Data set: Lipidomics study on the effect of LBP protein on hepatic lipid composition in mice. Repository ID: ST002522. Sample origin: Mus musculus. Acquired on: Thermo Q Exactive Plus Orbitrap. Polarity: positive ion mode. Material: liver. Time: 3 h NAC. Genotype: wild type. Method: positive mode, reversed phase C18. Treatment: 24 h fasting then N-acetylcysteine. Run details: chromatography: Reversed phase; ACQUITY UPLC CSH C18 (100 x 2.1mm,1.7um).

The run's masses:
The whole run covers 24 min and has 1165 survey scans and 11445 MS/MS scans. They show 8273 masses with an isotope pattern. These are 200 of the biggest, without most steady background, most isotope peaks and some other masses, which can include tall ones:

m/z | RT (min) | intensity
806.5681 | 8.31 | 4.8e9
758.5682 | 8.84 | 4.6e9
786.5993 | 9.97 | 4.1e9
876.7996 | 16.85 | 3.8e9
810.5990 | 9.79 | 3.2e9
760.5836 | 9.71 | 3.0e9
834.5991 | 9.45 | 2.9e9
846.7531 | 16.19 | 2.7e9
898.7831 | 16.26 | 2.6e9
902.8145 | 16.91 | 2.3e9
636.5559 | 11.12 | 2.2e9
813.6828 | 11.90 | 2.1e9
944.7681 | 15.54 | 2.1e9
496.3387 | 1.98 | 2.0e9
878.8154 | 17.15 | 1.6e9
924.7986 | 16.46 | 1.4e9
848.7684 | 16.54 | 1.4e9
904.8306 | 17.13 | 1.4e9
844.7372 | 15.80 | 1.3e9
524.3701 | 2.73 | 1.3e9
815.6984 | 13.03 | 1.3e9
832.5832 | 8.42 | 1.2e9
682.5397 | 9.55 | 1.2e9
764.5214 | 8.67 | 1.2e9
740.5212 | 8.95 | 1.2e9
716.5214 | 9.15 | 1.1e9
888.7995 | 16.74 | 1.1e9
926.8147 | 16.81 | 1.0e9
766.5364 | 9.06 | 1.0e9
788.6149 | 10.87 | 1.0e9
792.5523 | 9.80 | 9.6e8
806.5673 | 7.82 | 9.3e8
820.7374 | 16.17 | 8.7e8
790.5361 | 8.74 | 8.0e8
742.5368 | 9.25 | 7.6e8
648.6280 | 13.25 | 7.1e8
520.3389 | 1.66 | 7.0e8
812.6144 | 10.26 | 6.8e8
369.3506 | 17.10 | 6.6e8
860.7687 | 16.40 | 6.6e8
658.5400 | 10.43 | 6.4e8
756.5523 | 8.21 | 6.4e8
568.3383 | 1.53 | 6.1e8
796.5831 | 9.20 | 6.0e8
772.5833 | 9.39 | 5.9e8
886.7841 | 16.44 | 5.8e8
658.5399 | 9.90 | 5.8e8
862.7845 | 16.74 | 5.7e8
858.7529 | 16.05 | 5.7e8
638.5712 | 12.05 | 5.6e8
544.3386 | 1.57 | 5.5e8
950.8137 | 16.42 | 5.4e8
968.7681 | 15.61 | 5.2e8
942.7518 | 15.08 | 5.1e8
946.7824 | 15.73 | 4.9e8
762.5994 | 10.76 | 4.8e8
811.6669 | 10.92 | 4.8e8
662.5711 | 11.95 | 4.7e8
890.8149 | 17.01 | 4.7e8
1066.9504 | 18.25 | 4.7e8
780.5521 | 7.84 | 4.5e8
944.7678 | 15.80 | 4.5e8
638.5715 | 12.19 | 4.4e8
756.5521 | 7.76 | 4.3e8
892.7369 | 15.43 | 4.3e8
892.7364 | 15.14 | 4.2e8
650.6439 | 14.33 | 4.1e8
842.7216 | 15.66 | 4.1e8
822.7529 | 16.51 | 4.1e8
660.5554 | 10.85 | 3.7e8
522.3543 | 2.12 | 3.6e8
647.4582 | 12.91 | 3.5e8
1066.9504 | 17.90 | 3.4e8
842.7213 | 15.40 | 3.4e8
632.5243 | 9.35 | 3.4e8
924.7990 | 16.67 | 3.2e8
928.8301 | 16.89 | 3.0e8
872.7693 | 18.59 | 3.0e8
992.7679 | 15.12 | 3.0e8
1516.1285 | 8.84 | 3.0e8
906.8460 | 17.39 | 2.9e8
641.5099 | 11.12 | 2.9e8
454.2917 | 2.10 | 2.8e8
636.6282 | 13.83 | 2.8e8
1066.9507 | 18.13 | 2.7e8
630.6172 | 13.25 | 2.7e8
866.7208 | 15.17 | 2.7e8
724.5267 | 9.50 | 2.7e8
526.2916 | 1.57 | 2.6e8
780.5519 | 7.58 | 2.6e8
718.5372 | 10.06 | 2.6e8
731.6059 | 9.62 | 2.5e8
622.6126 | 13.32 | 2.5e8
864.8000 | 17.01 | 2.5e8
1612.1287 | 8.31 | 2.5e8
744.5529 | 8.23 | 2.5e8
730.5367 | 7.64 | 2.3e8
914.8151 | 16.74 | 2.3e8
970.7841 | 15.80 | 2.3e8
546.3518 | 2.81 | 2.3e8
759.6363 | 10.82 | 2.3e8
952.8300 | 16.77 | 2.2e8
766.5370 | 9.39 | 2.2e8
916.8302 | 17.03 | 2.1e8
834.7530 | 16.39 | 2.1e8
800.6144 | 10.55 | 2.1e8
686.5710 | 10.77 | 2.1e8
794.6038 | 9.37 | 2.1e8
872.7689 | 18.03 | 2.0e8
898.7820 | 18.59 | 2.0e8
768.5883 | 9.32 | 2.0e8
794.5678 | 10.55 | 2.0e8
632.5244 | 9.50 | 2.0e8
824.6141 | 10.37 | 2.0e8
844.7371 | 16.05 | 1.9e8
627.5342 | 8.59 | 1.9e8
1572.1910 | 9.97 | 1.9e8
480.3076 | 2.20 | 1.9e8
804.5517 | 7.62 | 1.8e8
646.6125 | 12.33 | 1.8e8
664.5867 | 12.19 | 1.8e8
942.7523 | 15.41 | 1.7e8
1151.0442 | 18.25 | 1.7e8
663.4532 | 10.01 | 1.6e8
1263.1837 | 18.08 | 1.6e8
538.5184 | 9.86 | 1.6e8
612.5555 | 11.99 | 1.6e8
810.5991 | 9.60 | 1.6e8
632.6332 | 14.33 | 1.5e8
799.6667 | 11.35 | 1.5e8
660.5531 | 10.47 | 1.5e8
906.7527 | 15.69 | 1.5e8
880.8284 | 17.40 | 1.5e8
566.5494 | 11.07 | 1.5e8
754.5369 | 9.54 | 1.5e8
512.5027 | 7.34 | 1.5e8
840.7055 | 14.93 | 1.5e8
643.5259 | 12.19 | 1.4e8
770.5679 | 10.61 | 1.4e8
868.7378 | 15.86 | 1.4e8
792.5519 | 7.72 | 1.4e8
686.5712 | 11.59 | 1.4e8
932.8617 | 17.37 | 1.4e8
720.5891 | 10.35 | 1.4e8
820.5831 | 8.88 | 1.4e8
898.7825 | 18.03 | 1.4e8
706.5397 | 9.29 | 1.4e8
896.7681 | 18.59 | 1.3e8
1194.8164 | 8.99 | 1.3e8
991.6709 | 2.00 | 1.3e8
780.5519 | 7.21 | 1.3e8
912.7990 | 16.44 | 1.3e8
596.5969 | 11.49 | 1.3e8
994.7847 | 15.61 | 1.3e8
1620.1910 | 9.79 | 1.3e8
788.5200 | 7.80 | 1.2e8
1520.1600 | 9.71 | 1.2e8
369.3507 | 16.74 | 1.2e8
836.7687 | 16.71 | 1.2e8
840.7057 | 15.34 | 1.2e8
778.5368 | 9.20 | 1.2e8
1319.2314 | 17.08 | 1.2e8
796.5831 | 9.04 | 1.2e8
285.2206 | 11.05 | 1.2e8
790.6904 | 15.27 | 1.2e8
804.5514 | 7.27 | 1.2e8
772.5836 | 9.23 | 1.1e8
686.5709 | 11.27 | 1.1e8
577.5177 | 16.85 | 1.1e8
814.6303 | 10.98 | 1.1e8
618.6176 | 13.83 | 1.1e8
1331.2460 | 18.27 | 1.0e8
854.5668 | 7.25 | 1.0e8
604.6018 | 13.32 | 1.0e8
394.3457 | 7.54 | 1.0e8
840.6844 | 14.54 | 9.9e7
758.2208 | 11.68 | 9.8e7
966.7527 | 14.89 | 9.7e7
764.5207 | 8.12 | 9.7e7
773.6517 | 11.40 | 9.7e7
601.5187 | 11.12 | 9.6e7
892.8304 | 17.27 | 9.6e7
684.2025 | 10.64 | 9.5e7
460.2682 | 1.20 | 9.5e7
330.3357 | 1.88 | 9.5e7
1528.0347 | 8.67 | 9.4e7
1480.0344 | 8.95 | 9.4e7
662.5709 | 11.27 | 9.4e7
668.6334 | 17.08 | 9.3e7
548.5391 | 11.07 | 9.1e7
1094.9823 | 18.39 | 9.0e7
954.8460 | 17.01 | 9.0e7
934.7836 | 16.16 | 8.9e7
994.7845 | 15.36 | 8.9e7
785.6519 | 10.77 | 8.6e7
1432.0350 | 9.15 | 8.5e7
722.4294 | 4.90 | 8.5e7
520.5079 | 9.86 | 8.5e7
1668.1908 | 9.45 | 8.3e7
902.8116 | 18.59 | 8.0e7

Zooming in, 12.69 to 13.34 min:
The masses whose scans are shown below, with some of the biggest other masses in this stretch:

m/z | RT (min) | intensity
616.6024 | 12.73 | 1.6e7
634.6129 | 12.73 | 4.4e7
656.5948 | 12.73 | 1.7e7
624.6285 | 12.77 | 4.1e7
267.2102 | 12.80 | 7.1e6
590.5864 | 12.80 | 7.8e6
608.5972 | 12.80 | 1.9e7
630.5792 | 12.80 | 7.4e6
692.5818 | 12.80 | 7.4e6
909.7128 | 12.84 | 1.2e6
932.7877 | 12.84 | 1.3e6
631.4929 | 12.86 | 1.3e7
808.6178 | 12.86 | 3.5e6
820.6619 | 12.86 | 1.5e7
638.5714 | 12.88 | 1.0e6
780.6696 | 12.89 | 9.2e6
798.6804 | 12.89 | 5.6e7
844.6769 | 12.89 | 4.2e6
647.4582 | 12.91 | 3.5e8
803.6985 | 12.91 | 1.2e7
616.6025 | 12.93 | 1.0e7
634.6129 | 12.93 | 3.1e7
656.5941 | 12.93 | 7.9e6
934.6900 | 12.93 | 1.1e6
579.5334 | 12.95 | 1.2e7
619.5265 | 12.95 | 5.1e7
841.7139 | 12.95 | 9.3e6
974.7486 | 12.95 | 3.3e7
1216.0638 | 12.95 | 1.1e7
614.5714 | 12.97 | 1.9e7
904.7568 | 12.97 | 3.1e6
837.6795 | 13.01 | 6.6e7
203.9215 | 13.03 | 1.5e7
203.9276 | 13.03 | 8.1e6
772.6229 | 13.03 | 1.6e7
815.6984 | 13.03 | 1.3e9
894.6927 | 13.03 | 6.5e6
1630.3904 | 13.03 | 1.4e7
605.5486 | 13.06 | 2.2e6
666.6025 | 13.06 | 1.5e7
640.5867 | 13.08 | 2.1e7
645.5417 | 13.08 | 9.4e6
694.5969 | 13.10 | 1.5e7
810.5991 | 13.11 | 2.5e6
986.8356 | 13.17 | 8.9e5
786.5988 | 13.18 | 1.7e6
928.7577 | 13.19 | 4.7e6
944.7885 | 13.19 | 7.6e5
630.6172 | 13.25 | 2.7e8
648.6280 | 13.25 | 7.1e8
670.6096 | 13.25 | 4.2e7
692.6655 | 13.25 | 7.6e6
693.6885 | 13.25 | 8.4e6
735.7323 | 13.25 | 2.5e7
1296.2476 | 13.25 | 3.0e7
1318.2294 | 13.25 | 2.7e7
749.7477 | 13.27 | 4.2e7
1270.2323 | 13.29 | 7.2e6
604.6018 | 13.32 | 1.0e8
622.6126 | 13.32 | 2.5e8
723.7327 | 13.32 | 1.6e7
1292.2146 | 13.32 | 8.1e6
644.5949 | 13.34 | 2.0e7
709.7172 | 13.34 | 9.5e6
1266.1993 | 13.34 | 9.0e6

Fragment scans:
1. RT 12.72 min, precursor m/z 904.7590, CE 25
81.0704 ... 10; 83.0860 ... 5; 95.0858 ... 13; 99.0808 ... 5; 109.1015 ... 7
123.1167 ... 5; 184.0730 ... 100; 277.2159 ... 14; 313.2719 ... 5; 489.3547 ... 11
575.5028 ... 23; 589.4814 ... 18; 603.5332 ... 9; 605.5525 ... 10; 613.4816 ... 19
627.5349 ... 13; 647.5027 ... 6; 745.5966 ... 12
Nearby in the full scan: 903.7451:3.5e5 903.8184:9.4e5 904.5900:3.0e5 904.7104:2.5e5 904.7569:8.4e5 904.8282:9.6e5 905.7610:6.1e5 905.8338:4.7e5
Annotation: By mass alone: 123.1167 C9H15+, 109.1015 C8H13+, 99.0808 C6H11O+, 95.0858 C7H11+, 83.0860 C6H11+, 81.0704 C6H9+. The spectrum may be mixed.

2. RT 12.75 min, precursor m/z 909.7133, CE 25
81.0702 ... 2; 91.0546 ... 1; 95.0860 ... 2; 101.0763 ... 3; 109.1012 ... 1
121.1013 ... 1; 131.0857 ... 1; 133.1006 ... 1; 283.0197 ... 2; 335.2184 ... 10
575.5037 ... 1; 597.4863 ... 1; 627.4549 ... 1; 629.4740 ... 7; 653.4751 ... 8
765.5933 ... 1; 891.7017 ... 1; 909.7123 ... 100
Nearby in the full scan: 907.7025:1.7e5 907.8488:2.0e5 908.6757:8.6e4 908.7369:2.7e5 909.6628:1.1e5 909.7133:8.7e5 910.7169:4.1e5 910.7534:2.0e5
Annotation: By mass alone: 131.0857 C10H11+, 121.1013 C9H13+, 109.1012 C8H13+, 95.0860 C7H11+, 91.0546 C7H7+, 81.0702 C6H9+.

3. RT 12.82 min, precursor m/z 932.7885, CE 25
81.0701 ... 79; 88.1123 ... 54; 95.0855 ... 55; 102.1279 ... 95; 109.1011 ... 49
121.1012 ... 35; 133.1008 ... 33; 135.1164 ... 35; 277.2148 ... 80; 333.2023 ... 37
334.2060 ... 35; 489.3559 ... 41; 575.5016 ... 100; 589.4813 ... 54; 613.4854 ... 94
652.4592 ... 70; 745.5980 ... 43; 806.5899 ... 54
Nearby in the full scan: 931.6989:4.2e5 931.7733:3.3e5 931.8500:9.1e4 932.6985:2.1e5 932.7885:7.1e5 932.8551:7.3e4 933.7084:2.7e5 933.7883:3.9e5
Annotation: Ion formula probably C57H106NO8+. The call may need more than this one scan.
Peak assignments: 81.0701: C6H9+ | 95.0855: C7H11+ | 109.1011: C8H13+ | 121.1012: C9H13+ | 133.1008: C10H13+ | 135.1164: C10H15+ | 589.4813: C37H65O5+ | 745.5980: C46H81O7+

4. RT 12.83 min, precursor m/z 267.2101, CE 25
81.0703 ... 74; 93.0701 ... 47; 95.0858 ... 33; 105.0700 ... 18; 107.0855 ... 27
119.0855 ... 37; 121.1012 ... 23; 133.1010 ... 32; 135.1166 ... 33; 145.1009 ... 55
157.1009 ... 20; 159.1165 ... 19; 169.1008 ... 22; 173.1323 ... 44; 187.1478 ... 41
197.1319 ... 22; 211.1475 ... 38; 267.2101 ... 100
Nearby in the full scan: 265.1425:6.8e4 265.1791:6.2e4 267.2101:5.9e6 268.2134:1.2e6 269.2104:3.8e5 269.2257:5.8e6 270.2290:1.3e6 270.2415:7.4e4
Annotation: Ion formula C20H27+; adduct and structure open.
Peak assignments: 81.0703: C6H9+ | 93.0701: C7H9+ | 95.0858: C7H11+ | 105.0700: C8H9+ | 107.0855: C8H11+ | 119.0855: C9H11+ | 121.1012: C9H13+ | 133.1010: C10H13+ | 135.1166: C10H15+ | 145.1009: C11H13+ | 157.1009: C12H13+ | 159.1165: C12H15+ | 169.1008: C13H13+ loss of C7H14 | 173.1323: C13H17+ loss of C7H10 | 187.1478: C14H19+ loss of C6H8 | 267.2101: C20H27+ (precursor)

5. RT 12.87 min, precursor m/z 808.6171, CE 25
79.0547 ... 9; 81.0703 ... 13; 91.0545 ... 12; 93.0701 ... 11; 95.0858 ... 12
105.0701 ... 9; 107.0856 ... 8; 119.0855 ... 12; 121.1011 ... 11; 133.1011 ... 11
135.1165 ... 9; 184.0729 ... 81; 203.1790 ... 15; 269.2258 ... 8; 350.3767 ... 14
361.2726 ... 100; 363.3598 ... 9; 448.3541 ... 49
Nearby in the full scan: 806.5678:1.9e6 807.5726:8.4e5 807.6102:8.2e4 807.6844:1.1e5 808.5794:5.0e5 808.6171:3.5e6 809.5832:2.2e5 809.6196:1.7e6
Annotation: Ion formula C47H87NO7P+; adduct and structure open.
Peak assignments: 79.0547: C6H7+ | 81.0703: C6H9+ | 91.0545: C7H7+ | 93.0701: C7H9+ | 95.0858: C7H11+ | 105.0701: C8H9+ | 107.0856: C8H11+ | 119.0855: C9H11+ | 121.1011: C9H13+ | 133.1011: C10H13+ | 135.1165: C10H15+ | 184.0729: C5H15NO4P+ | 203.1790: C15H23+ | 269.2258: C20H29+ | 448.3541: C24H51NO4P+

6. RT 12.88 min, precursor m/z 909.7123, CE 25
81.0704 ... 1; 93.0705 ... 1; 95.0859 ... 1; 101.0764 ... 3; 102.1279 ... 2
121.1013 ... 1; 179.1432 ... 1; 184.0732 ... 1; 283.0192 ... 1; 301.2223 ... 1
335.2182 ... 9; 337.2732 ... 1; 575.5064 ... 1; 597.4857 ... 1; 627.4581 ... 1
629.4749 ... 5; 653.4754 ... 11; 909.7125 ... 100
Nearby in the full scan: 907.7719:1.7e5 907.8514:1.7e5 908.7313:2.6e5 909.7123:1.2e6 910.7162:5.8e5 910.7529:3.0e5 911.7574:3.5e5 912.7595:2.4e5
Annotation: By mass alone: 121.1013 C9H13+, 102.1279 C6H16N+, 95.0859 C7H11+, 93.0705 C7H9+, 81.0704 C6H9+.

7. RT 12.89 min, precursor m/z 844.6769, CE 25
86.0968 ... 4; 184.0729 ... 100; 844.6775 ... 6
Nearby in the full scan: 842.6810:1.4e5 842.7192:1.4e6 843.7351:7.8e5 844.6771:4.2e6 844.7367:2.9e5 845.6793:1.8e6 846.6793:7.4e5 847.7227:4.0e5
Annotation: C48H95NO8P+; most likely C48H94NO8P as [M+H]+. No structure assigned.
Peak assignments: 184.0729: C5H15NO4P+ | 844.6775: C48H95NO8P+ (precursor)

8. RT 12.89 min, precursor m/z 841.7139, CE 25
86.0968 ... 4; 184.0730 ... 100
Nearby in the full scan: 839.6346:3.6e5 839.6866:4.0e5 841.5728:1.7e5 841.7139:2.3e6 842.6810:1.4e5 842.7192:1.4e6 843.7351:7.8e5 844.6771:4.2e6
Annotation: [M+H]+ of SM 44:2;O2, C49H97N2O6P.
Peak assignments: 86.0968: C5H12N+ | 184.0730: C5H15NO4P+

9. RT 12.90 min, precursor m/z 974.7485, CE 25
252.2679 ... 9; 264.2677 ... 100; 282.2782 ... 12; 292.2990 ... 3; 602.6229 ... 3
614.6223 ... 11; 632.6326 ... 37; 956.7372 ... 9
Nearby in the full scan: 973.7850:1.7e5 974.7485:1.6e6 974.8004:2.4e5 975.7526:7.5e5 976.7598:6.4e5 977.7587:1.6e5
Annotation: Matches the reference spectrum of Hex2Cer 18:1;O2/24:0: C54H103NO13, ion [M+H]+.
Peak assignments: 602.6229: C41H80NO+ | 614.6223: C42H80NO+ | 632.6326: C42H82NO2+

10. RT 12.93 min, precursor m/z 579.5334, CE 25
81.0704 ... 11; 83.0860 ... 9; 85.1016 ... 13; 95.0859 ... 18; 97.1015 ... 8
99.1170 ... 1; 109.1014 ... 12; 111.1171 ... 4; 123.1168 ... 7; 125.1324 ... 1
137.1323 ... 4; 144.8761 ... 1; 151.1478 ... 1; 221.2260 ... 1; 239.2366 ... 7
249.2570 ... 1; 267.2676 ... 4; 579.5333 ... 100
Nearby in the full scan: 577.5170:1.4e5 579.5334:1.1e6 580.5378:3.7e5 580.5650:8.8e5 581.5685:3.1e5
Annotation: Ion formula C37H71O4+; adduct and structure open.
Peak assignments: 81.0704: C6H9+ | 83.0860: C6H11+ | 85.1016: C6H13+ | 95.0859: C7H11+ | 97.1015: C7H13+ | 99.1170: C7H15+ | 109.1014: C8H13+ | 111.1171: C8H15+ | 123.1168: C9H15+ | 125.1324: C9H17+ | 137.1323: C10H17+ | 151.1478: C11H19+ | 221.2260: C16H29+ | 239.2366: C16H31O+ | 267.2676: C18H35O+ | 579.5333: C37H71O4+ (precursor)

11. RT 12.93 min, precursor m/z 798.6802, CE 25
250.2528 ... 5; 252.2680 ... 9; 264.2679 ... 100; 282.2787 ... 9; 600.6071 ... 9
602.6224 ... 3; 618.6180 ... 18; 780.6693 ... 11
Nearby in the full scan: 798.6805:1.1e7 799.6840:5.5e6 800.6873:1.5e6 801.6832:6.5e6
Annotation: Fragments are those of a hexosylceramide. Mass fits HexCer 18:1;O2/23:0, C47H91NO8, as [M+H]+.
Peak assignments: 250.2528: C17H32N+ | 252.2680: C17H34N+ | 264.2679: C18H34N+ | 282.2787: C18H36NO+ | 600.6071: C41H78NO+ | 618.6180: C41H80NO2+ | 780.6693: C47H90NO7+ loss of H2O

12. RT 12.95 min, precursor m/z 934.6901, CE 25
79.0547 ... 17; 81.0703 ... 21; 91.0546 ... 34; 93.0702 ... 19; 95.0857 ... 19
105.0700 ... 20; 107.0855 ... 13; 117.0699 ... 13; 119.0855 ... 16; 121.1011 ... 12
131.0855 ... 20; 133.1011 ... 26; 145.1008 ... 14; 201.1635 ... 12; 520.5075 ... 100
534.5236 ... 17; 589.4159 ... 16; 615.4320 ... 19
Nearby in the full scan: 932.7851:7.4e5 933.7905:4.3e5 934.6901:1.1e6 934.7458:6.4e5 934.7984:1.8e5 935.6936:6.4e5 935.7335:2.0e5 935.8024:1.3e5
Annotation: Ion formula probably C61H92NO6+.
Peak assignments: 79.0547: C6H7+ | 81.0703: C6H9+ | 91.0546: C7H7+ | 93.0702: C7H9+ | 95.0857: C7H11+ | 105.0700: C8H9+ | 107.0855: C8H11+ | 117.0699: C9H9+ | 119.0855: C9H11+ | 121.1011: C9H13+ | 131.0855: C10H11+ | 133.1011: C10H13+ | 145.1008: C11H13+ | 201.1635: C15H21+ | 520.5075: C34H66NO2+ | 534.5236: C35H68NO2+ | 589.4159: C38H55NO4+• | 615.4320: C40H57NO4+•

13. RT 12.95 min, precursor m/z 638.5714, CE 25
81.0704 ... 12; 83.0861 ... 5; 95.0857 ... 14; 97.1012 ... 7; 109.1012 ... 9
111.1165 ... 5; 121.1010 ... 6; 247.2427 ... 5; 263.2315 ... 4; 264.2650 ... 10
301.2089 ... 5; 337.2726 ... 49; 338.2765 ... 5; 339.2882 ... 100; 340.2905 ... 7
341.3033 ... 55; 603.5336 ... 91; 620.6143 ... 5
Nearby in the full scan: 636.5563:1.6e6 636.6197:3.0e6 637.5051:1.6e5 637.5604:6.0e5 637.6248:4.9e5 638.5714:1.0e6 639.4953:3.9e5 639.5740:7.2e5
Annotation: [M+NH4]+ of DG 36:2, C39H72O5 (rule-based lipid annotation).
Peak assignments: 81.0704: C6H9+ | 83.0861: C6H11+ | 95.0857: C7H11+ | 97.1012: C7H13+ | 109.1012: C8H13+ | 111.1165: C8H15+ | 121.1010: C9H13+ | 247.2427: C18H31+ | 603.5336: C39H71O4+ loss of H2O + NH3

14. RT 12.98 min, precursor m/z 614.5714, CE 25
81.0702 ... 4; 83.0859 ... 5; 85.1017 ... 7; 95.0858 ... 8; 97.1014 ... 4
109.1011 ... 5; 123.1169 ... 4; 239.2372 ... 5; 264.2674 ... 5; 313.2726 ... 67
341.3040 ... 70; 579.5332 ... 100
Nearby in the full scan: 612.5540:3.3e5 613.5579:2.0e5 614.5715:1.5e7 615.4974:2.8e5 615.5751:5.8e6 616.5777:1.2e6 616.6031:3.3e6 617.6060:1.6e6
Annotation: [M+NH4]+ of DG 16:0_18:0, C37H72O5 (rule-based lipid annotation).
Peak assignments: 81.0702: C6H9+ | 83.0859: C6H11+ | 85.1017: C6H13+ | 95.0858: C7H11+ | 109.1011: C8H13+ | 239.2372: C16H31O+

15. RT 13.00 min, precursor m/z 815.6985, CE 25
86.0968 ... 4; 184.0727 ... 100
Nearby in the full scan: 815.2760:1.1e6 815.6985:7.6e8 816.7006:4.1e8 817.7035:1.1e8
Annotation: [M+H]+ of SM 42:1;O2, C47H95N2O6P.
Peak assignments: 86.0968: C5H12N+ | 184.0727: C5H15NO4P+

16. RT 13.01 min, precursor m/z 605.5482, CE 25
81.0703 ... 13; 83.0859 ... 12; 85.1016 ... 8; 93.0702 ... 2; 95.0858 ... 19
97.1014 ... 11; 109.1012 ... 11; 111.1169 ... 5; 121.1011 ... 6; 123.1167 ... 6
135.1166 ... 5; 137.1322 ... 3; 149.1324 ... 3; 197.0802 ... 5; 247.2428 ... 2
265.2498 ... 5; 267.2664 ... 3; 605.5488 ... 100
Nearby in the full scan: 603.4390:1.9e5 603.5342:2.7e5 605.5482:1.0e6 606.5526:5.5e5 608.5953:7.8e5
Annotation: Ion formula C39H73O4+; adduct and structure open.
Peak assignments: 81.0703: C6H9+ | 83.0859: C6H11+ | 85.1016: C6H13+ | 93.0702: C7H9+ | 95.0858: C7H11+ | 97.1014: C7H13+ | 109.1012: C8H13+ | 111.1169: C8H15+ | 121.1011: C9H13+ | 123.1167: C9H15+ | 135.1166: C10H15+ | 137.1322: C10H17+ | 149.1324: C11H17+ | 247.2428: C18H31+ | 605.5488: C39H73O4+ (precursor)

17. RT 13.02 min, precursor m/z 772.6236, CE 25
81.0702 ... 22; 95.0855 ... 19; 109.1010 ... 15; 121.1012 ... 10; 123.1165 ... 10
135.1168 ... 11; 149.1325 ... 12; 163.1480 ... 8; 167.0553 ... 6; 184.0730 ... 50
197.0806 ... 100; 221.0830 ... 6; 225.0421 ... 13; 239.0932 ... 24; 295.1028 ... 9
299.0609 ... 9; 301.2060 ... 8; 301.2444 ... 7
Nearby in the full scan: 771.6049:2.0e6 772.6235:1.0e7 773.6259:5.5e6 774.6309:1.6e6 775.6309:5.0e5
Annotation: Level 3: PC O-36:2 | C44H86NO7P | [M+H]+.
Peak assignments: 81.0702: C6H9+ | 95.0855: C7H11+ | 109.1010: C8H13+ | 121.1012: C9H13+ | 123.1165: C9H15+ | 135.1168: C10H15+ | 149.1325: C11H17+ | 163.1480: C12H19+ | 184.0730: C5H15NO4P+ | 197.0806: C10H13O4+

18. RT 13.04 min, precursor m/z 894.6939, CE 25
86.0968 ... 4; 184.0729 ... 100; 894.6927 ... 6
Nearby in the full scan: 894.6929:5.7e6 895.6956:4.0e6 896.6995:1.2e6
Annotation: C52H97NO8P+; most likely C52H96NO8P as [M+H]+. No structure assigned.
Peak assignments: 86.0968: C5H12N+ | 184.0729: C5H15NO4P+ | 894.6927: C52H97NO8P+ (precursor)

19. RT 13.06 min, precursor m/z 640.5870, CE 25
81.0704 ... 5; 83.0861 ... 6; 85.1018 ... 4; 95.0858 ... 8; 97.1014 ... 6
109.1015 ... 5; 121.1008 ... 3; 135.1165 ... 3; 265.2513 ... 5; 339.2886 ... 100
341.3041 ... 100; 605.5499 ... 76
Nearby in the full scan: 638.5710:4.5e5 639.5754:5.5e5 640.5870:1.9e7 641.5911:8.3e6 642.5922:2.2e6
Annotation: The fragments point to diacylglycerol: DG 18:0_18:1, C39H74O5, [M+NH4]+. Chain lengths come from the fragments; sn-positions and double-bond positions are open.
Peak assignments: 81.0704: C6H9+ | 83.0861: C6H11+ | 95.0858: C7H11+ | 97.1014: C7H13+ | 109.1015: C8H13+ | 339.2886: C21H39O3+ | 605.5499: C39H73O4+ loss of H2O + NH3

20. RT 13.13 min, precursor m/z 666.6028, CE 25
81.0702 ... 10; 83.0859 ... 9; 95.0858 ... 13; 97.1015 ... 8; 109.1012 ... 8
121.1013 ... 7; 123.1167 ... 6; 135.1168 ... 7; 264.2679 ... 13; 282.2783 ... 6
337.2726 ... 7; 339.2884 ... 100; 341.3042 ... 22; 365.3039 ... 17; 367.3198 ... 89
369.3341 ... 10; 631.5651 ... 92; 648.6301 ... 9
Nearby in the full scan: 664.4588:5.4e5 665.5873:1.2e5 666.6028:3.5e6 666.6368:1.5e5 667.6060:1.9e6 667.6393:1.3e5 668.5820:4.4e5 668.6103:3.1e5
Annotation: Level 3: DG 18:1_20:1 | C41H76O5 | [M+NH4]+.
Peak assignments: 81.0702: C6H9+ | 83.0859: C6H11+ | 95.0858: C7H11+ | 97.1015: C7H13+ | 109.1012: C8H13+ | 121.1013: C9H13+ | 123.1167: C9H15+ | 135.1168: C10H15+ | 341.3042: C21H41O3+ | 367.3198: C23H43O3+ | 631.5651: C41H75O4+ loss of H2O + NH3

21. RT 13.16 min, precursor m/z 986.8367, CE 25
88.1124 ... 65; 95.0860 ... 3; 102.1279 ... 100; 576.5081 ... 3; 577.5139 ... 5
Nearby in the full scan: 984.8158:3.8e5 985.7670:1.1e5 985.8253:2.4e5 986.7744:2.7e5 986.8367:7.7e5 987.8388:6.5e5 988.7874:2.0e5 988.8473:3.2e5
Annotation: By mass alone: 102.1279 C6H16N+, 88.1124 C5H14N+.

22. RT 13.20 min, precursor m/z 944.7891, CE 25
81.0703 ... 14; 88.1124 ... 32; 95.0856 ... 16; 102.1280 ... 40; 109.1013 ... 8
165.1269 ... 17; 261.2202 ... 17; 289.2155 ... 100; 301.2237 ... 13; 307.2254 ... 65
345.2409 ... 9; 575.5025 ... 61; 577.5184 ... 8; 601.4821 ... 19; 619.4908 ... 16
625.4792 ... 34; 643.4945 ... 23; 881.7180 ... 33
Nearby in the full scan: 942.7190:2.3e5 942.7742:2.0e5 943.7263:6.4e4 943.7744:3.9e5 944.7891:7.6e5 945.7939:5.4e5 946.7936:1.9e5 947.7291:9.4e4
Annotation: By mass alone: 109.1013 C8H13+, 102.1280 C6H16N+, 95.0856 C7H11+, 88.1124 C5H14N+, 81.0703 C6H9+.

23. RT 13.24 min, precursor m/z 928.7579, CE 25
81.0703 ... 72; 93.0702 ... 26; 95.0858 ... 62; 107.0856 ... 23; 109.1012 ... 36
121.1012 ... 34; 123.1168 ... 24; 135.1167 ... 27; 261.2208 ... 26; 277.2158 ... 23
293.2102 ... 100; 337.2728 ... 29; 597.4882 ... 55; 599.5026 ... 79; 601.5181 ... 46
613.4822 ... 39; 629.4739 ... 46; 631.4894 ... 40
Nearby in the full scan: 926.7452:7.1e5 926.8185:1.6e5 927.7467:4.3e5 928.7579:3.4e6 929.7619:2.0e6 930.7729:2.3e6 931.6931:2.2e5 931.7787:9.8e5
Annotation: Ion formula probably C57H102NO8+.
Peak assignments: 81.0703: C6H9+ | 93.0702: C7H9+ | 95.0858: C7H11+ | 107.0856: C8H11+ | 109.1012: C8H13+ | 121.1012: C9H13+ | 123.1168: C9H15+ | 135.1167: C10H15+ | 261.2208: C18H29O+ | 277.2158: C18H29O2+ | 597.4882: C39H65O4+ | 599.5026: C39H67O4+ | 601.5181: C39H69O4+ | 613.4822: C39H65O5+

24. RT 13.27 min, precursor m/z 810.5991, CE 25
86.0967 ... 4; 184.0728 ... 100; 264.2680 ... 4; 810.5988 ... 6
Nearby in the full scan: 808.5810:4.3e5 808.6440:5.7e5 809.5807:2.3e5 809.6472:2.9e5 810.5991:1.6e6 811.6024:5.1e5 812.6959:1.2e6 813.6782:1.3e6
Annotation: Lipid: PC 38:4 (C46H84NO8P, [M+H]+).
Peak assignments: 86.0967: C5H12N+ | 184.0728: C5H15NO4P+ | 264.2680: C18H34N+ | 810.5988: C46H85NO8P+ (precursor)

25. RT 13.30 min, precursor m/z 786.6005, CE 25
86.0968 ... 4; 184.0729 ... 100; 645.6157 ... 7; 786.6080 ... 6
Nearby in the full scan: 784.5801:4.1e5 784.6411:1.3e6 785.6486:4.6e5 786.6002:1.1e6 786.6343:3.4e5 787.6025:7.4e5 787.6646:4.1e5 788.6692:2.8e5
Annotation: PC 36:2, C44H84NO8P, [M+H]+; phosphatidylcholine by its class-specific fragments.
Peak assignments: 184.0729: C5H15NO4P+ | 786.6080: C44H85NO8P+ (precursor)

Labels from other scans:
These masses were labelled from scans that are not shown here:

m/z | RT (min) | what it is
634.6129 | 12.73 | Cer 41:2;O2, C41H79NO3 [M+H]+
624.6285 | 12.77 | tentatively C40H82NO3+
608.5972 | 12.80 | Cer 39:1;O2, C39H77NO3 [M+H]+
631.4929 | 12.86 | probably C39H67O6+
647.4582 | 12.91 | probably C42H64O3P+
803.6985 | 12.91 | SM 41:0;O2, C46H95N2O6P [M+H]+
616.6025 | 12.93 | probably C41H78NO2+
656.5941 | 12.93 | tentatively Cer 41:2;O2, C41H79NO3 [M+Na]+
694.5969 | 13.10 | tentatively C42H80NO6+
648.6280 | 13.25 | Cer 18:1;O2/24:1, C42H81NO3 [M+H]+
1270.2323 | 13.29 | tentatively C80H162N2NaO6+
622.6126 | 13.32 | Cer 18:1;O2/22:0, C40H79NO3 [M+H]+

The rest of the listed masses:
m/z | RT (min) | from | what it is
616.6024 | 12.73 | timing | probably [M+H-H2O]+ of the molecule that gives 634.6129 (Cer 41:2;O2)
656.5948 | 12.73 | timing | probably [M+Na]+ of the molecule that gives 634.6129 (Cer 41:2;O2)
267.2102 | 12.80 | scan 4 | C20H27+
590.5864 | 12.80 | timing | probably [M+H-H2O]+ of the molecule that gives 608.5972 (Cer 39:1;O2)
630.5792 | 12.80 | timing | probably [M+Na]+ of the molecule that gives 608.5972 (Cer 39:1;O2)
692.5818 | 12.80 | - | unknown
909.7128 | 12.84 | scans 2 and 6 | unknown
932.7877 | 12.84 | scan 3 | tentatively C57H106NO8+
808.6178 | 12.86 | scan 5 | C47H87NO7P+
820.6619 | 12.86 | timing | probably [M+Na]+ of the molecule that gives 798.6804 (HexCer 18:1;O2/23:0)
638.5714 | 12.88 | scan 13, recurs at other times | DG 36:2, C39H72O5 [M+NH4]+ (perhaps background, or a peak's tail)
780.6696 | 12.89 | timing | probably [M+H-H2O]+ of the molecule that gives 798.6804 (HexCer 18:1;O2/23:0)
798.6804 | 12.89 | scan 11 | HexCer 18:1;O2/23:0, C47H91NO8 [M+H]+
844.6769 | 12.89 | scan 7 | probably C48H94NO8P [M+H]+
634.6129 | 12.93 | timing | probably [M+H]+ of the molecule that gives 656.5941 (tentatively Cer 41:2;O2)
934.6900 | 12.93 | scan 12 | tentatively C61H92NO6+
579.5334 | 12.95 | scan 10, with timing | probably [M+H-H2O]+ of the molecule that gives 614.5714 (DG 16:0_18:0)
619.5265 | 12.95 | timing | probably [M+Na]+ of the molecule that gives 614.5714 (DG 16:0_18:0)
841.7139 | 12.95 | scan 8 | SM 44:2;O2, C49H97N2O6P [M+H]+
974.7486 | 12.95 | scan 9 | putatively Hex2Cer 18:1;O2/24:0, C54H103NO13 [M+H]+
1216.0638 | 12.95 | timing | probably [2M+Na]+ of the molecule that gives 614.5714 (DG 16:0_18:0)
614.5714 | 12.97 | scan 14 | DG 16:0_18:0, C37H72O5 [M+NH4]+
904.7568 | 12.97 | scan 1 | unknown
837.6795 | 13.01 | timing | probably [M+Na]+ of the molecule that gives 815.6984 (SM 42:1;O2)
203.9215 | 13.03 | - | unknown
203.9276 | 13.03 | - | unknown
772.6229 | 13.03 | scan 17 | PC O-36:2, C44H86NO7P [M+H]+
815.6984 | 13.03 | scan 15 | SM 42:1;O2, C47H95N2O6P [M+H]+
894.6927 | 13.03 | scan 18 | probably C52H96NO8P [M+H]+
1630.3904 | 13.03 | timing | probably [2M+H]+ of the molecule that gives 815.6984 (SM 42:1;O2)
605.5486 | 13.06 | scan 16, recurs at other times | C39H73O4+ (perhaps background, or a peak's tail)
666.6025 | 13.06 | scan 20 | DG 18:1_20:1, C41H76O5 [M+NH4]+
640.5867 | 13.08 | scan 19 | DG 18:0_18:1, C39H74O5 [M+NH4]+
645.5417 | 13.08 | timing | probably [M+Na]+ of the molecule that gives 640.5867 (DG 18:0_18:1)
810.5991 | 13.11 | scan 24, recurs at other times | PC 38:4, C46H84NO8P [M+H]+ (perhaps background, or a peak's tail)
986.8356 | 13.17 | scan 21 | unknown
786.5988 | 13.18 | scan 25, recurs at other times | PC 36:2, C44H84NO8P [M+H]+ (perhaps background, or a peak's tail)
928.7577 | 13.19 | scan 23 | tentatively C57H102NO8+
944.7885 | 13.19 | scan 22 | unknown
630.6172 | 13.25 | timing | probably [M+H-H2O]+ of the molecule that gives 648.6280 (Cer 18:1;O2/24:1)
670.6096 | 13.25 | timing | probably [M+Na]+ of the molecule that gives 648.6280 (Cer 18:1;O2/24:1)
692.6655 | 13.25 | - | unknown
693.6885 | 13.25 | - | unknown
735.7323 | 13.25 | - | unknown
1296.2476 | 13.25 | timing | probably [2M+H]+ of the molecule that gives 648.6280 (Cer 18:1;O2/24:1)
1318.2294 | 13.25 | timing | probably [2M+Na]+ of the molecule that gives 648.6280 (Cer 18:1;O2/24:1)
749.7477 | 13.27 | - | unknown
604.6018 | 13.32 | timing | probably [M+H-H2O]+ of the molecule that gives 622.6126 (Cer 18:1;O2/22:0)
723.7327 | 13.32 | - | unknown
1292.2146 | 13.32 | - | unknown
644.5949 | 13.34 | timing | probably [M+Na]+ of the molecule that gives 622.6126 (Cer 18:1;O2/22:0)
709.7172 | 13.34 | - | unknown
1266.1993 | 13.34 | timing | probably [2M+Na]+ of the molecule that gives 622.6126 (Cer 18:1;O2/22:0)

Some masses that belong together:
- At 12.73 min, 3 masses probably come from one molecule, Cer 41:2;O2 (C41H79NO3): 634.6129 [M+H]+, 656.5948 [M+Na]+ and 616.6024 [M+H-H2O]+.
- At 12.80 min, 3 masses probably come from one molecule, Cer 39:1;O2 (C39H77NO3): 608.5972 [M+H]+, 630.5792 [M+Na]+ and 590.5864 [M+H-H2O]+.
- At 12.89 min, 3 masses probably come from one molecule, HexCer 18:1;O2/23:0 (C47H91NO8): 798.6804 [M+H]+, 820.6619 [M+Na]+ and 780.6696 [M+H-H2O]+.
- At 12.93 min, 2 masses probably come from one molecule, tentatively Cer 41:2;O2 (C41H79NO3): 656.5941 [M+Na]+ and 634.6129 [M+H]+.
- At 12.97 min, 4 masses probably come from one molecule, DG 16:0_18:0 (C37H72O5): 614.5714 [M+NH4]+, 619.5265 [M+Na]+, 579.5334 [M+H-H2O]+ and 1216.0638 [2M+Na]+.
- At 13.03 min, 3 masses probably come from one molecule, SM 42:1;O2 (C47H95N2O6P): 815.6984 [M+H]+, 837.6795 [M+Na]+ and 1630.3904 [2M+H]+.
- At 13.08 min, 2 masses probably come from one molecule, DG 18:0_18:1 (C39H74O5): 640.5867 [M+NH4]+ and 645.5417 [M+Na]+.
- At 13.25 min, 5 masses probably come from one molecule, Cer 18:1;O2/24:1 (C42H81NO3): 648.6280 [M+H]+, 670.6096 [M+Na]+, 630.6172 [M+H-H2O]+, 1296.2476 [2M+H]+ and 1318.2294 [2M+Na]+.
- At 13.32 min, 4 masses probably come from one molecule, Cer 18:1;O2/22:0 (C40H79NO3): 622.6126 [M+H]+, 644.5949 [M+Na]+, 604.6018 [M+H-H2O]+ and 1266.1993 [2M+Na]+.